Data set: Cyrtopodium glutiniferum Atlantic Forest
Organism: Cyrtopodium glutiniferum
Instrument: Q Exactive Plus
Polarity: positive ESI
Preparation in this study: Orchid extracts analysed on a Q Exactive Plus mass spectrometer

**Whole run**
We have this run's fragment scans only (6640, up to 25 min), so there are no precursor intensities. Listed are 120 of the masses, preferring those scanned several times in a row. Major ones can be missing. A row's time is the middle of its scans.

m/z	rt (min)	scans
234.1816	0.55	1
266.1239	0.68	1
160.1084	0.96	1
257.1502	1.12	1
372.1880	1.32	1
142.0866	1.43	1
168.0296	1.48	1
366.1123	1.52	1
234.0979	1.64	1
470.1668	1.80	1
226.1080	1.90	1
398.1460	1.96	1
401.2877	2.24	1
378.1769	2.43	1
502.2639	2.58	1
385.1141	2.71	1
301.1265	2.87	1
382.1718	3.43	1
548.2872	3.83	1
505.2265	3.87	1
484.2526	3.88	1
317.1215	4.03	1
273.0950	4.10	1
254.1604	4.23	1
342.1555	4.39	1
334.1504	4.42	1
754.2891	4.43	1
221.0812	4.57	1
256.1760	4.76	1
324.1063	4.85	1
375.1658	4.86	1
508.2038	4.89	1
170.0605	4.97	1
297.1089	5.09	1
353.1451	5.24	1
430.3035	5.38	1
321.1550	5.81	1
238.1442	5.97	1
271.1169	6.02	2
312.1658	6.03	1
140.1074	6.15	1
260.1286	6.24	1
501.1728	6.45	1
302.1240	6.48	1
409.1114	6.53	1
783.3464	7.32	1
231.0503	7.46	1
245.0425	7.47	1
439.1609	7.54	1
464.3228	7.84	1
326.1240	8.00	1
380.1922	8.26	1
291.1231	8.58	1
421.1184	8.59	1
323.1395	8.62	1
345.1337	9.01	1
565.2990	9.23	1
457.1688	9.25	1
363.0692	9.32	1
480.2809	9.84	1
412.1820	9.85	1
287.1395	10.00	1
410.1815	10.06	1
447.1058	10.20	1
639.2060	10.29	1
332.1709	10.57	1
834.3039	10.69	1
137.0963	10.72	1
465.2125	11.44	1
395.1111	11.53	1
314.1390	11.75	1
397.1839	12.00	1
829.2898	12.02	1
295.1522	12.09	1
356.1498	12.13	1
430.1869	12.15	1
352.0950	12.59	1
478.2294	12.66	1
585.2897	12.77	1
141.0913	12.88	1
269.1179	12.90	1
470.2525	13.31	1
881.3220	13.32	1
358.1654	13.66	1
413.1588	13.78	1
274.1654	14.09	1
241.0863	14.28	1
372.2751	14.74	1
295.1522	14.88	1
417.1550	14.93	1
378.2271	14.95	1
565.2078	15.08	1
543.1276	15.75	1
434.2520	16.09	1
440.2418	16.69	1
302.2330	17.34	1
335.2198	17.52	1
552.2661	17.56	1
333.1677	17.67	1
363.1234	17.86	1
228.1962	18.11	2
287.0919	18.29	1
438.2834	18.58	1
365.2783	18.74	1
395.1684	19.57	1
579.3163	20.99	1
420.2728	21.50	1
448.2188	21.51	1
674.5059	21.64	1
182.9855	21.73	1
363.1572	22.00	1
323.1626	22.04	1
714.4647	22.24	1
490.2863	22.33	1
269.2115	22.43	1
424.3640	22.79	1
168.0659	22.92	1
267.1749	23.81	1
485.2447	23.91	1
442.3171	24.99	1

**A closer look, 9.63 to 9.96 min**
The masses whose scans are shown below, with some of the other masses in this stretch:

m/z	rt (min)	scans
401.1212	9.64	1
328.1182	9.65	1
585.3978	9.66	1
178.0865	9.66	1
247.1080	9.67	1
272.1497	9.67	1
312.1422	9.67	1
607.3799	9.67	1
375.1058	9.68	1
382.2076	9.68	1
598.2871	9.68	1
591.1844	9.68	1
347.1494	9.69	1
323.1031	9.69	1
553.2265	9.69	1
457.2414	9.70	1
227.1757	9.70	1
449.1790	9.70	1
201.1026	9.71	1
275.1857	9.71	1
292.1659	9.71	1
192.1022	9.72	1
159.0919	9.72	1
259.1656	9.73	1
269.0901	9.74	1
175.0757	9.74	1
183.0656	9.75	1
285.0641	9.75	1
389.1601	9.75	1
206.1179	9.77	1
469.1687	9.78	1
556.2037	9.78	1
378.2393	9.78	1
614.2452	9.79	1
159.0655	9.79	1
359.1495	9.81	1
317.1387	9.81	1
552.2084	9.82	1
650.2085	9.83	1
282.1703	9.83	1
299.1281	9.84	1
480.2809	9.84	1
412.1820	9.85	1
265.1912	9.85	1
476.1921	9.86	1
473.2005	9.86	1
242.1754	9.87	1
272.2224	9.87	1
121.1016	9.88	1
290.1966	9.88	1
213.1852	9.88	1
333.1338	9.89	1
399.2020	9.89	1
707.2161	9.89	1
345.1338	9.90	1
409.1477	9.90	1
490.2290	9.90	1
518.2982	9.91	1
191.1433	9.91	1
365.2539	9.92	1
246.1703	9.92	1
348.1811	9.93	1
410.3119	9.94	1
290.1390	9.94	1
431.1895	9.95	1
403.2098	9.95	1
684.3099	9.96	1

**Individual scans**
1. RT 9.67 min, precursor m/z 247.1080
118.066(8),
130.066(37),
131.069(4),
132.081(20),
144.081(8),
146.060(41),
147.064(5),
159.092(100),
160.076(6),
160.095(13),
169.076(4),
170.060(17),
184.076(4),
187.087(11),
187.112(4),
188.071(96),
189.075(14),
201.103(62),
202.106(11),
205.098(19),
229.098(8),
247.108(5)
Neutral formula C13H14N2O3 ([M+H]+); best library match N-Acetyltryptophan, SMILES CC(=O)NC(Cc1c[nH]c2ccccc12)C(=O)O. Stereochemistry is not determined. (Carboxylic acids and derivatives).
Fragment ions:
118.066 C8H8N+ (*c1c[nH]c2ccccc12)
130.066 C9H8N+ indolylmethyl (quinolinium)
132.081 C9H10N+ (*Cc1c[nH]c2ccccc12)
144.081 C10H10N+
146.060 C9H8NO+
159.092 C10H11N2+ tryptophan immonium
160.076 C10H10NO+ (C3H5NO2 lost)
169.076 C11H9N2+ (C2H6O3 lost)
170.060 C11H8NO+ (C2H7NO2 lost)
184.076 C12H10NO+ (CH5NO2 lost)
187.087 C11H11N2O+ (C2H4O2 lost)
188.071 C11H10NO2+ (*C(Cc1c[nH]c2ccccc12)C(=O)O)
201.103 C12H13N2O+ (CH2O2 lost)
205.098 C11H13N2O2+ (C2H2O lost)
229.098 C13H13N2O2+ (H2O lost)
247.108 precursor

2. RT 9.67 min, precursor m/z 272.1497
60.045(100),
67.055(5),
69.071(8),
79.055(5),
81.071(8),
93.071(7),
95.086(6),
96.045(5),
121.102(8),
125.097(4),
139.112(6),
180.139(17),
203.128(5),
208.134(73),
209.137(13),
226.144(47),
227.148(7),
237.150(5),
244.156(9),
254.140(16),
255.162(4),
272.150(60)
Composition C13H22NO5+; not identified further. Confidence 0.99.
Fragment ions:
60.045 C2H6NO+
67.055 C5H7+
69.071 C5H9+
79.055 C6H7+
81.071 C6H9+
93.071 C7H9+
95.086 C7H11+
96.045 C5H6NO+
121.102 C9H13+
139.112 C9H15O+
180.139 C11H18NO+ (C2H4O4 lost)
203.128 C10H19O4+ (C3H3NO lost)
208.134 C12H18NO2+ (CH2O2 + H2O lost)
226.144 C12H20NO3+ (CH2O2 lost)
244.156 C12H22NO4+ (CO lost)
254.140 C13H20NO4+ (H2O lost)
272.150 precursor

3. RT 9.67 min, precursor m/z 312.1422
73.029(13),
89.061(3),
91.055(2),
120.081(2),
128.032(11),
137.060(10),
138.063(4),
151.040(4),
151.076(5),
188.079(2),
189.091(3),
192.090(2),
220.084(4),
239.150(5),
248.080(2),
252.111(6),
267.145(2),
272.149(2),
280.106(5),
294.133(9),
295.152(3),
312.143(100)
Likely formula C13H23NO6 ([M+Na]+, ion C13H23NNaO6+). Confidence 0.95.
Fragment ions:
73.029 C3H5O2+
89.061 C4H9O2+
91.055 C7H7+
120.081 C8H10N+
128.032 C3H7NNaO3+
137.060 C8H9O2+
151.040 C8H7O3+
151.076 C9H11O2+
189.091 C12H13O2+
294.133 C13H21NNaO5+ (H2O lost)
312.143 precursor
Chance of each structure for C13H23NO6 [M+Na]+:
O=C(O)CCCCCCCCC(=O)NC(CO)C(=O)O (in silico) (18%)
not listed (82%)

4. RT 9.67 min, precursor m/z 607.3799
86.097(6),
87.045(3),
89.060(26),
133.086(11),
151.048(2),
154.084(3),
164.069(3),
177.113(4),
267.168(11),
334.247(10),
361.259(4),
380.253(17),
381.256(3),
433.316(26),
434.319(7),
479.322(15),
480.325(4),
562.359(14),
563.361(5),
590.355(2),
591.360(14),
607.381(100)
Likely formula C28H52N6O7 ([M+Na]+, ion C28H52N6NaO7+). Confidence 0.92. Likely class: Carboxylic acids and derivatives. This ion alone may not settle the call.
Fragment ions:
86.097 C5H12N+
87.045 C4H7O2+
151.048 C5H8N2NaO2+
154.084 C6H13NNaO2+
164.069 C7H11NNaO2+
267.168 C9H23N4O5+
334.247 C14H32N5O4+
562.359 C27H49N5NaO6+ (CH3NO lost)
590.355 C28H49N5NaO7+ (NH3 lost)
607.381 precursor

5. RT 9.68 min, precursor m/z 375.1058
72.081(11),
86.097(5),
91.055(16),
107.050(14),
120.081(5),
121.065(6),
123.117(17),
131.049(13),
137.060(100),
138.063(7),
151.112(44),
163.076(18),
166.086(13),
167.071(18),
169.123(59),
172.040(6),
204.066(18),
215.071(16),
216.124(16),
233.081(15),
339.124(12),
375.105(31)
Likely formula C14H24O9 ([M+K]+, ion C14H24KO9+). Confidence 0.89. Likely class: Fatty Acyls. This ion alone may not settle the call.
Fragment ions:
91.055 C7H7+
107.050 C7H7O+
121.065 C8H9O+
123.117 C9H15+
131.049 C9H7O+
137.060 C8H9O2+
151.112 C10H15O+
163.076 C10H11O2+
167.071 C9H11O3+
169.123 C10H17O2+
215.071 C13H11O3+
375.105 precursor

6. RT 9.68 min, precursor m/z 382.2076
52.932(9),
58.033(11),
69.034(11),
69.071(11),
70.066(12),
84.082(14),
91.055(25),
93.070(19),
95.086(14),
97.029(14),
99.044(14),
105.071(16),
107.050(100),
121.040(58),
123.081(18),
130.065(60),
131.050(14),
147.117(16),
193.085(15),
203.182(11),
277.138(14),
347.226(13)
By mass alone: 130.065 C9H8N+, 123.081 C8H11O+, 107.050 C7H7O+, 105.071 C8H9+, 99.044 C5H7O2+, 97.029 C5H5O2+, 95.086 C7H11+, 93.070 C7H9+, 91.055 C7H7+, 84.082 C5H10N+, 70.066 C4H8N+, 69.034 C4H5O+.

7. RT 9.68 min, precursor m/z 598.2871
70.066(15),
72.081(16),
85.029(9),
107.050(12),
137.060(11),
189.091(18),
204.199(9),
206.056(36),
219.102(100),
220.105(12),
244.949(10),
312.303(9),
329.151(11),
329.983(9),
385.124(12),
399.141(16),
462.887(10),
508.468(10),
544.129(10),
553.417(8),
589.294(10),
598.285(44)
By mass alone: 107.050 C7H7O+, 85.029 C4H5O2+, 72.081 C4H10N+, 70.066 C4H8N+.

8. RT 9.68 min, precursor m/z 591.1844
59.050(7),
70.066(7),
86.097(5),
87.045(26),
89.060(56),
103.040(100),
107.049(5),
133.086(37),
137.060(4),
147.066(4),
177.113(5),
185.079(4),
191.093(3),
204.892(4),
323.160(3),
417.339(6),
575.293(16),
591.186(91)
By mass alone: 133.086 C6H13O3+, 103.040 C4H7O3+, 89.060 C4H9O2+, 87.045 C4H7O2+, 86.097 C5H12N+, 70.066 C4H8N+.

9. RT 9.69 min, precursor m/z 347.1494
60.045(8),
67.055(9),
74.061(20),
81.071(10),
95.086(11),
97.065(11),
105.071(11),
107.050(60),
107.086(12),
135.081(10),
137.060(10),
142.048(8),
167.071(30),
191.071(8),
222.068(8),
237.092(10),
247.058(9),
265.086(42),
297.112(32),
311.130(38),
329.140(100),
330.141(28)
Likely formula C19H22O6 ([M+H]+, ion C19H23O6+). Confidence 0.94.
Fragment ions:
67.055 C5H7+
81.071 C6H9+
95.086 C7H11+
97.065 C6H9O+
105.071 C8H9+
107.050 C7H7O+
107.086 C8H11+
135.081 C9H11O+
137.060 C8H9O2+
167.071 C9H11O3+
191.071 C11H11O3+
237.092 C16H13O2+
311.130 C19H19O4+ (2 H2O lost)
329.140 C19H21O5+ (H2O lost)

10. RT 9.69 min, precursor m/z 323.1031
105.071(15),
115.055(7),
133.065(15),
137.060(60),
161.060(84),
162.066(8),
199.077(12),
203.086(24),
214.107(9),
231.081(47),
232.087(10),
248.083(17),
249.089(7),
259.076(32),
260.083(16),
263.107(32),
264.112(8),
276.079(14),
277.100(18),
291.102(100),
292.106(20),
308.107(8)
Tentative composition C18H15N2O4+. A better scan would help confirm this.

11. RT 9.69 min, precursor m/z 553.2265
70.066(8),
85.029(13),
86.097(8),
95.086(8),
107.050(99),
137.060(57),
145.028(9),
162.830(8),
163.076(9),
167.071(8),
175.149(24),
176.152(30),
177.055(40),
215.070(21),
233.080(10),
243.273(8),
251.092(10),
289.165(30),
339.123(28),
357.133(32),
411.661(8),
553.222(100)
By mass alone: 167.071 C9H11O3+, 137.060 C8H9O2+, 107.050 C7H7O+, 95.086 C7H11+, 86.097 C5H12N+, 85.029 C4H5O2+, 70.066 C4H8N+.

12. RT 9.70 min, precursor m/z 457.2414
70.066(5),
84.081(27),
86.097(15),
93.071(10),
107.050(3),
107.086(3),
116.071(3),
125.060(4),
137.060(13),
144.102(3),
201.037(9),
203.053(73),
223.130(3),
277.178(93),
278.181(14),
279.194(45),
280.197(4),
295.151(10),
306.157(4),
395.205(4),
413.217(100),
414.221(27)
Mass differences fit C6H12O6 to 277.178. By mass alone: 93.071 C7H9+, 86.097 C5H12N+, 84.081 C5H10N+.

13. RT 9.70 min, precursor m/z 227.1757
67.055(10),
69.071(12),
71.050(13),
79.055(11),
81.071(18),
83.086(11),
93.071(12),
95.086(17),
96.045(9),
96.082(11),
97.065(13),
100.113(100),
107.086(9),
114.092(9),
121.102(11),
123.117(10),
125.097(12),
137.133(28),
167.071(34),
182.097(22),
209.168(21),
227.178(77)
Tentative composition C12H23N2O2+. Confidence 0.83.
Fragment ions:
67.055 C5H7+
69.071 C5H9+
71.050 C4H7O+
79.055 C6H7+
81.071 C6H9+
83.086 C6H11+
93.071 C7H9+
95.086 C7H11+
96.045 C5H6NO+
96.082 C6H10N+
97.065 C6H9O+
100.113 C6H14N+
107.086 C8H11+
114.092 C6H12NO+
121.102 C9H13+
123.117 C9H15+
125.097 C8H13O+
137.133 C10H17+ (C2H6N2O2 lost)
227.178 precursor

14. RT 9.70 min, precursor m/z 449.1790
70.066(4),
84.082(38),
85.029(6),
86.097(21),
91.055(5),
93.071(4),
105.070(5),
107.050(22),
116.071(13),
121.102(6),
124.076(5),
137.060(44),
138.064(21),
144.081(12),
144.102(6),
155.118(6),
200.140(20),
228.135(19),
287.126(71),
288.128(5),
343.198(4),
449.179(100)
Mass differences fit C6H10O5 to 287.126. By mass alone: 144.102 C7H14NO2+, 137.060 C8H9O2+, 124.076 C7H10NO+, 121.102 C9H13+, 116.071 C5H10NO2+, 107.050 C7H7O+, 105.070 C8H9+, 93.071 C7H9+, 91.055 C7H7+, 86.097 C5H12N+, 85.029 C4H5O2+, 84.082 C5H10N+, 70.066 C4H8N+.

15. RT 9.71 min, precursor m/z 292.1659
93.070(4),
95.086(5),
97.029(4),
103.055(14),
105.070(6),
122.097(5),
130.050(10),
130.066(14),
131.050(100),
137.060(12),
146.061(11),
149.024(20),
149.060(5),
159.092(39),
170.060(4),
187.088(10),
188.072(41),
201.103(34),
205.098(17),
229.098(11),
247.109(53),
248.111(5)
Mass differences fit C2H7N to 247.109, C3H9NO2 to 201.103. Formula candidates: C15H22N3O3+, score 0.70. Under C15H22N3O3+: assigned product ions: 247.109 C13H15N2O3+, 229.098 C13H13N2O2+, 205.098 C11H13N2O2+, 201.103 C12H13N2O+, 188.072 C11H10NO2+, 187.088 C11H11N2O+, 159.092 C10H11N2+, 149.060 C9H9O2+, 149.024 C8H5O3+, 146.061 C9H8NO+, 137.060 C8H9O2+, 131.050 C9H7O+, 130.066 C9H8N+, 130.050 C5H8NO3+, 122.097 C8H12N+, 105.070 C8H9+, 103.055 C8H7+, 95.086 C7H11+, 93.070 C7H9+.

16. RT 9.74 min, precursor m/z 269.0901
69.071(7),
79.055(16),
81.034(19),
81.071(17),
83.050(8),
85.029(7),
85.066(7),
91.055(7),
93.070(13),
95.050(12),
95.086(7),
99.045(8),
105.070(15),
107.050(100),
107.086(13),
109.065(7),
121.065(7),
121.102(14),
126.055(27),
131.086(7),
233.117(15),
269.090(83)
Elutes with scan 1, and together they fit one molecule, C13H14N2O3, as [M+H]+ there and [M+Na]+ here. The ion is then C13H14N2NaO3+.
Fragment ions:
69.071 C5H9+
79.055 C6H7+
81.034 C5H5O+
81.071 C6H9+
83.050 C5H7O+
85.029 C4H5O2+
85.066 C5H9O+
91.055 C7H7+
93.070 C7H9+
95.050 C6H7O+
95.086 C7H11+
99.045 C5H7O2+
105.070 C8H9+
107.050 C7H7O+
107.086 C8H11+
109.065 C7H9O+
121.065 C8H9O+
121.102 C9H13+
126.055 C6H8NO2+
131.086 C10H11+
269.090 precursor

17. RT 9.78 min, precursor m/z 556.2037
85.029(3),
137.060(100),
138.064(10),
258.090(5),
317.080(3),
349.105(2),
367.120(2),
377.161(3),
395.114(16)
Likely formula C25H30O13 ([M+NH4]+, ion C25H34NO13+). Confidence 0.92.
Fragment ions:
137.060 C8H9O2+
395.114 C22H19O7+

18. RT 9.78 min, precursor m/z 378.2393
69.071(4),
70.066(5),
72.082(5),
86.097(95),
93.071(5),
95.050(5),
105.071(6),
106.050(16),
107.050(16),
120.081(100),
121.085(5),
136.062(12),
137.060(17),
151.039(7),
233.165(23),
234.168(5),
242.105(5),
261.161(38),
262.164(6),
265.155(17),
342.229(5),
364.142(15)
Likely formula C20H31N3O4 ([M+H]+, ion C20H32N3O4+). Confidence 0.98.
Fragment ions:
69.071 C5H9+
70.066 C4H8N+
72.082 C4H10N+
86.097 C5H12N+
93.071 C7H9+
95.050 C6H7O+
105.071 C8H9+
106.050 C3H8NO3+
107.050 C7H7O+
120.081 C8H10N+
136.062 C4H10NO4+
137.060 C8H9O2+
151.039 C8H7O3+
233.165 C14H21N2O+
261.161 C15H21N2O2+
Chance of each structure for C20H31N3O4 [M+H]+:
Ile-Phe-Val, CCC(C)C(N)C(=O)NC(Cc1ccccc1)C(=O)NC(C(=O)O)C(C)C (12%)
not listed (88%)

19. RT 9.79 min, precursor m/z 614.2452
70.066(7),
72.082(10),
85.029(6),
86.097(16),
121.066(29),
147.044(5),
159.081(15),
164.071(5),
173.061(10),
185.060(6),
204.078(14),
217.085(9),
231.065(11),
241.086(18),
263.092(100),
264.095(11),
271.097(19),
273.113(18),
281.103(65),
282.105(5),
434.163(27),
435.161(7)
Composition C28H40NO14+; not identified further. Confidence 1.00. Likely class: Lignan glycosides.
Fragment ions:
85.029 C4H5O2+
121.066 C8H9O+
147.044 C9H7O2+
159.081 C11H11O+
164.071 C9H10NO2+
173.061 C11H9O2+
185.060 C12H9O2+
241.086 C15H13O3+
263.092 C14H15O5+
273.113 C16H17O4+
281.103 C14H17O6+
434.163 C25H24NO6+

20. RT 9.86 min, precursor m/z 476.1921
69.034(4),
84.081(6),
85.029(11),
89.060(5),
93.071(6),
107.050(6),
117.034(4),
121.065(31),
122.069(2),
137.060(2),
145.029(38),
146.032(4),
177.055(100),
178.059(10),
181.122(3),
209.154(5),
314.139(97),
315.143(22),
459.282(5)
Likely formula C24H29NO9 ([M+H]+, ion C24H30NO9+). Confidence 0.96. Likely class: Organooxygen compounds.
Fragment ions:
69.034 C4H5O+
84.081 C5H10N+
85.029 C4H5O2+
89.060 C4H9O2+
93.071 C7H9+
107.050 C7H7O+
117.034 C8H5O+
121.065 C8H9O+
145.029 C9H5O2+
177.055 C10H9O3+
209.154 C13H21O2+
314.139 C18H20NO4+
Chance of each structure for C24H29NO9 [M+H]+:
COc1cc(C=CC(=O)NCCc2ccc(O)cc2)ccc1OC1OC(CO)C(O)C(O)C1O (47%)
N-feruloyl tyramine-4-O-glucoside, COc1cc(C=CC(=O)NCCc2ccc(OC3OC(CO)C(O)C(O)C3O)cc2)ccc1O (30%)
not listed (23%)

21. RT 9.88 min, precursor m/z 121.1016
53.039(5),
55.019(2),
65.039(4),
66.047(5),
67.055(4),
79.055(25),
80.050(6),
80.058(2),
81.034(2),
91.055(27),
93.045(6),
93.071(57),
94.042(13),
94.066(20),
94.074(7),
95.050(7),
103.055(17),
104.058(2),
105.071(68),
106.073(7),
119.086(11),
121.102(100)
Composition C9H13+; not identified further. Possibly formed in the source. Confidence 0.96.
Fragment ions:
53.039 C4H5+ (C5H8 lost)
65.039 C5H5+ (C4H8 lost)
67.055 C5H7+ (C4H6 lost)
79.055 C6H7+ (C3H6 lost)
91.055 C7H7+ (C2H6 lost)
93.071 C7H9+ (C2H4 lost)
105.071 C8H9+ (CH4 lost)
121.102 precursor

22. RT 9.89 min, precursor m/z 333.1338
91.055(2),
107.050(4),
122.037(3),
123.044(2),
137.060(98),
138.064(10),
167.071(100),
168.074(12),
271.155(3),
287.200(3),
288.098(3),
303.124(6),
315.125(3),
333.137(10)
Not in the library, but it fragments like Epiafzelechin Trimethyl Ether (COc1ccc(C2Oc3cc(OC)cc(OC)c3CC2O)cc1) offset by +15.9949 = +O. Formula C18H20O6, [M+H]+. The formula is firmer than the structure.
Fragment ions:
91.055 C7H7+
107.050 C7H7O+
123.044 C7H7O2+
137.060 C8H9O2+
167.071 C9H11O3+
333.137 precursor

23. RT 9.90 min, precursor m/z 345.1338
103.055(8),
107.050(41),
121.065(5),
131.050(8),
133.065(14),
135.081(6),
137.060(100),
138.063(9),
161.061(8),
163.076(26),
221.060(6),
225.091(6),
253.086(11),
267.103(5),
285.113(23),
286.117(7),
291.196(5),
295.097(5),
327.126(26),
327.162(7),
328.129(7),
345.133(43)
Likely formula C19H20O6 ([M+H]+, ion C19H21O6+). Confidence 0.77.
Fragment ions:
103.055 C8H7+
107.050 C7H7O+
121.065 C8H9O+
131.050 C9H7O+
133.065 C9H9O+
135.081 C9H11O+
137.060 C8H9O2+
161.061 C10H9O2+
163.076 C10H11O2+
225.091 C15H13O2+
253.086 C16H13O3+ (C3H8O3 lost)
267.103 C17H15O3+ (C2H6O3 lost)
285.113 C17H17O4+ (C2H4O2 lost)
295.097 C18H15O4+
345.133 precursor

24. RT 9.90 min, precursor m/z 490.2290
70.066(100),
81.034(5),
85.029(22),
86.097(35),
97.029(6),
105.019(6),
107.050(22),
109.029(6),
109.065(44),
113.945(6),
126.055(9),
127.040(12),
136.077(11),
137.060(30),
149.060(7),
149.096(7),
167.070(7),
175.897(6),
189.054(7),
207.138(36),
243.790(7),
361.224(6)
Composition C22H36NO11+; not identified further. Confidence 0.98.
Fragment ions:
81.034 C5H5O+
85.029 C4H5O2+
97.029 C5H5O2+
105.019 C3H5O4+
107.050 C7H7O+
109.029 C6H5O2+
109.065 C7H9O+
127.040 C6H7O3+
137.060 C8H9O2+
149.060 C9H9O2+
149.096 C10H13O+
207.138 C13H19O2+
361.224 C18H33O7+

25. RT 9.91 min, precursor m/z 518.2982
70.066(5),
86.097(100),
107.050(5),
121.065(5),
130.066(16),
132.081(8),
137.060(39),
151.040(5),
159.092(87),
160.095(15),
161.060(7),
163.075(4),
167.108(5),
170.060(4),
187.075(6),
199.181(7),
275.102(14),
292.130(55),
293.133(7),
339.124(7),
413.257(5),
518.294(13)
Likely formula C26H39N5O6 ([M+H]+, ion C26H40N5O6+). Confidence 0.99. Likely class: Polypeptides.
Fragment ions:
70.066 C4H8N+
86.097 C5H12N+
107.050 C7H7O+
121.065 C8H9O+
130.066 C9H8N+
132.081 C9H10N+
137.060 C8H9O2+
151.040 C8H7O3+
159.092 C10H11N2+
161.060 C10H9O2+
167.108 C10H15O2+
170.060 C11H8NO+
199.181 C11H23N2O+
275.102 C12H13N5O3+•
292.130 C14H18N3O4+
413.257 C23H33N4O3+
518.294 precursor

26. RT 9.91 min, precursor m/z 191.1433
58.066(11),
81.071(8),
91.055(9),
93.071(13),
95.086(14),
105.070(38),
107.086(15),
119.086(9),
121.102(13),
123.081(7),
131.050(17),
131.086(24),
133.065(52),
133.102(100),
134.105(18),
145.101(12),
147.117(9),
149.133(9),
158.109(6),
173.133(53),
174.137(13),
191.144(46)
Composition C13H19O+; not identified further. Confidence 1.00.
Fragment ions:
81.071 C6H9+
91.055 C7H7+
93.071 C7H9+ (C6H10O lost)
95.086 C7H11+ (C6H8O lost)
105.070 C8H9+ (C5H10O lost)
107.086 C8H11+ (C5H8O lost)
119.086 C9H11+ (C4H8O lost)
121.102 C9H13+ (C4H6O lost)
123.081 C8H11O+ (C5H8 lost)
131.086 C10H11+ (C3H8O lost)
133.065 C9H9O+ (C4H10 lost)
133.102 C10H13+ (C3H6O lost)
145.101 C11H13+ (C2H6O lost)
147.117 C11H15+ (C2H4O lost)
149.133 C11H17+ (C2H2O lost)
173.133 C13H17+ (H2O lost)
191.144 precursor
Chance of each structure for C13H18O [M+H]+:
4-(2,6,6-trimethylcyclohex-2-en-1-ylidene)but-3-en-2-one, CC(=O)C=C=C1C(C)=CCCC1(C)C (10%)
4-(2,4,4-trimethylcyclohexa-1,5-dien-1-yl)but-3-en-2-one, CC(=O)C=CC1=C(C)CC(C)(C)C=C1 (4%)
not listed (86%)

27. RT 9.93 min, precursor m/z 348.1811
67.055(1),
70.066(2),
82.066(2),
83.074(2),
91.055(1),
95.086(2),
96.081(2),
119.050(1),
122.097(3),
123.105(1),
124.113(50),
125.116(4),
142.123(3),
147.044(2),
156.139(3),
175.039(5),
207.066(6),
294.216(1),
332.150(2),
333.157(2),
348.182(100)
Likely formula C19H25NO5 ([M+H]+, ion C19H26NO5+). Confidence 0.99. Likely class: Cinnamic acids and derivatives.
Fragment ions:
82.066 C5H8N+
95.086 C7H11+
122.097 C8H12N+
124.113 C8H14N+
142.123 C8H16NO+
147.044 C9H7O2+
156.139 C9H18NO+
175.039 C10H7O3+
207.066 C11H11O4+
348.182 precursor
Chance of each structure for C19H25NO5 [M+H]+:
COc1cc(C=CC(=O)OCC2CCN3CCCC23)cc(OC)c1O (in silico) (16%)
not listed (84%)

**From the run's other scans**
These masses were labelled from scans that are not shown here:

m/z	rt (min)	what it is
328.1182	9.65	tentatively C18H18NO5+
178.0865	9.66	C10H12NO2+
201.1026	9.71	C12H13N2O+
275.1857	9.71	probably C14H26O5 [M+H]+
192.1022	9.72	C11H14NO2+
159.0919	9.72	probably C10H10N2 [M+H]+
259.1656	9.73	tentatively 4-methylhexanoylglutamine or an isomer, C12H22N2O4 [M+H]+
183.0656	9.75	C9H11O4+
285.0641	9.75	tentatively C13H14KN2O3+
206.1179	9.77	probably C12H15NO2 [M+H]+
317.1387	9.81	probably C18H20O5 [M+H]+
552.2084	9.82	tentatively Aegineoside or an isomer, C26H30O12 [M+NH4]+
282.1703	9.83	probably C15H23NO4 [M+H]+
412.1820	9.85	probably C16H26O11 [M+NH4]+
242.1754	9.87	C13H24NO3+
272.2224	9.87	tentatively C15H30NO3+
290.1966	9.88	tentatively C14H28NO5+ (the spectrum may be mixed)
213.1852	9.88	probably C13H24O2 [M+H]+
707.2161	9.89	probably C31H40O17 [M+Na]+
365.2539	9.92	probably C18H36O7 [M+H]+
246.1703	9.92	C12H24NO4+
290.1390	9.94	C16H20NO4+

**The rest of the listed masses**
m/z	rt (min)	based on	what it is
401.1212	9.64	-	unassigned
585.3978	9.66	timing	probably [M+H]+ of the molecule that gives 607.3799 (C28H52N6O7)
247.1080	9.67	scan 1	putatively N-Acetyltryptophan, C13H14N2O3 [M+H]+
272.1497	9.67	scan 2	C13H22NO5+
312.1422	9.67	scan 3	probably C13H23NO6 [M+Na]+
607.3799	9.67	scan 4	probably C28H52N6O7 [M+Na]+
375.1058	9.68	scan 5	probably C14H24O9 [M+K]+
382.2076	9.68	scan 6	unassigned
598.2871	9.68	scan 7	unassigned
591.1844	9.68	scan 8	unassigned
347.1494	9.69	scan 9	probably C19H22O6 [M+H]+
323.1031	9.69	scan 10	tentatively C18H15N2O4+
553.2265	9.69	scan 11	unassigned
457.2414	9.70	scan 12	unassigned
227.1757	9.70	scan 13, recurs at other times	tentatively C12H23N2O2+ (perhaps background, or a peak's tail)
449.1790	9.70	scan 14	unassigned
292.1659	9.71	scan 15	unassigned
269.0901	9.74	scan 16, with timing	probably [M+Na]+ of the molecule that gives 247.1080 (putatively N-Acetyltryptophan)
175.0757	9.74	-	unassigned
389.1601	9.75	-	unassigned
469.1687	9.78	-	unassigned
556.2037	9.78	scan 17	probably C25H30O13 [M+NH4]+
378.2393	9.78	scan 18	probably C20H31N3O4 [M+H]+
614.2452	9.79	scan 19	C28H40NO14+
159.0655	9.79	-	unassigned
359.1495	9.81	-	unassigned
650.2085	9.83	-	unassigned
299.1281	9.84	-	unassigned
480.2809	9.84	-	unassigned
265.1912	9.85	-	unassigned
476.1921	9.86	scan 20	probably C24H29NO9 [M+H]+
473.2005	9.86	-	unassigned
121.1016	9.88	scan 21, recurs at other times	C9H13+ (perhaps background, or a peak's tail)
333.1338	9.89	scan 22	probably C18H20O6 [M+H]+
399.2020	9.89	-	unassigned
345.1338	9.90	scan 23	probably C19H20O6 [M+H]+
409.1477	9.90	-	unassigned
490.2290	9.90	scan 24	C22H36NO11+
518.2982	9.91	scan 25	probably C26H39N5O6 [M+H]+
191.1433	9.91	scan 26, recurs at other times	C13H19O+ (perhaps background, or a peak's tail)
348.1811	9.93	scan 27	probably C19H25NO5 [M+H]+
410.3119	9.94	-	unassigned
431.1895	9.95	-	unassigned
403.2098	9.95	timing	probably [M+K]+ of the molecule that gives 365.2539 (C18H36O7)
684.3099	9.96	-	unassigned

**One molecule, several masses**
- At 9.67 min, 2 masses probably come from one molecule, putatively N-Acetyltryptophan (C13H14N2O3): 247.1080 [M+H]+ and 269.0901 [M+Na]+.
- At 9.67 min, 2 masses probably come from one molecule, C28H52N6O7: 607.3799 [M+Na]+ and 585.3978 [M+H]+.
- At 9.92 min, 2 masses probably come from one molecule, C18H36O7: 365.2539 [M+H]+ and 403.2098 [M+K]+.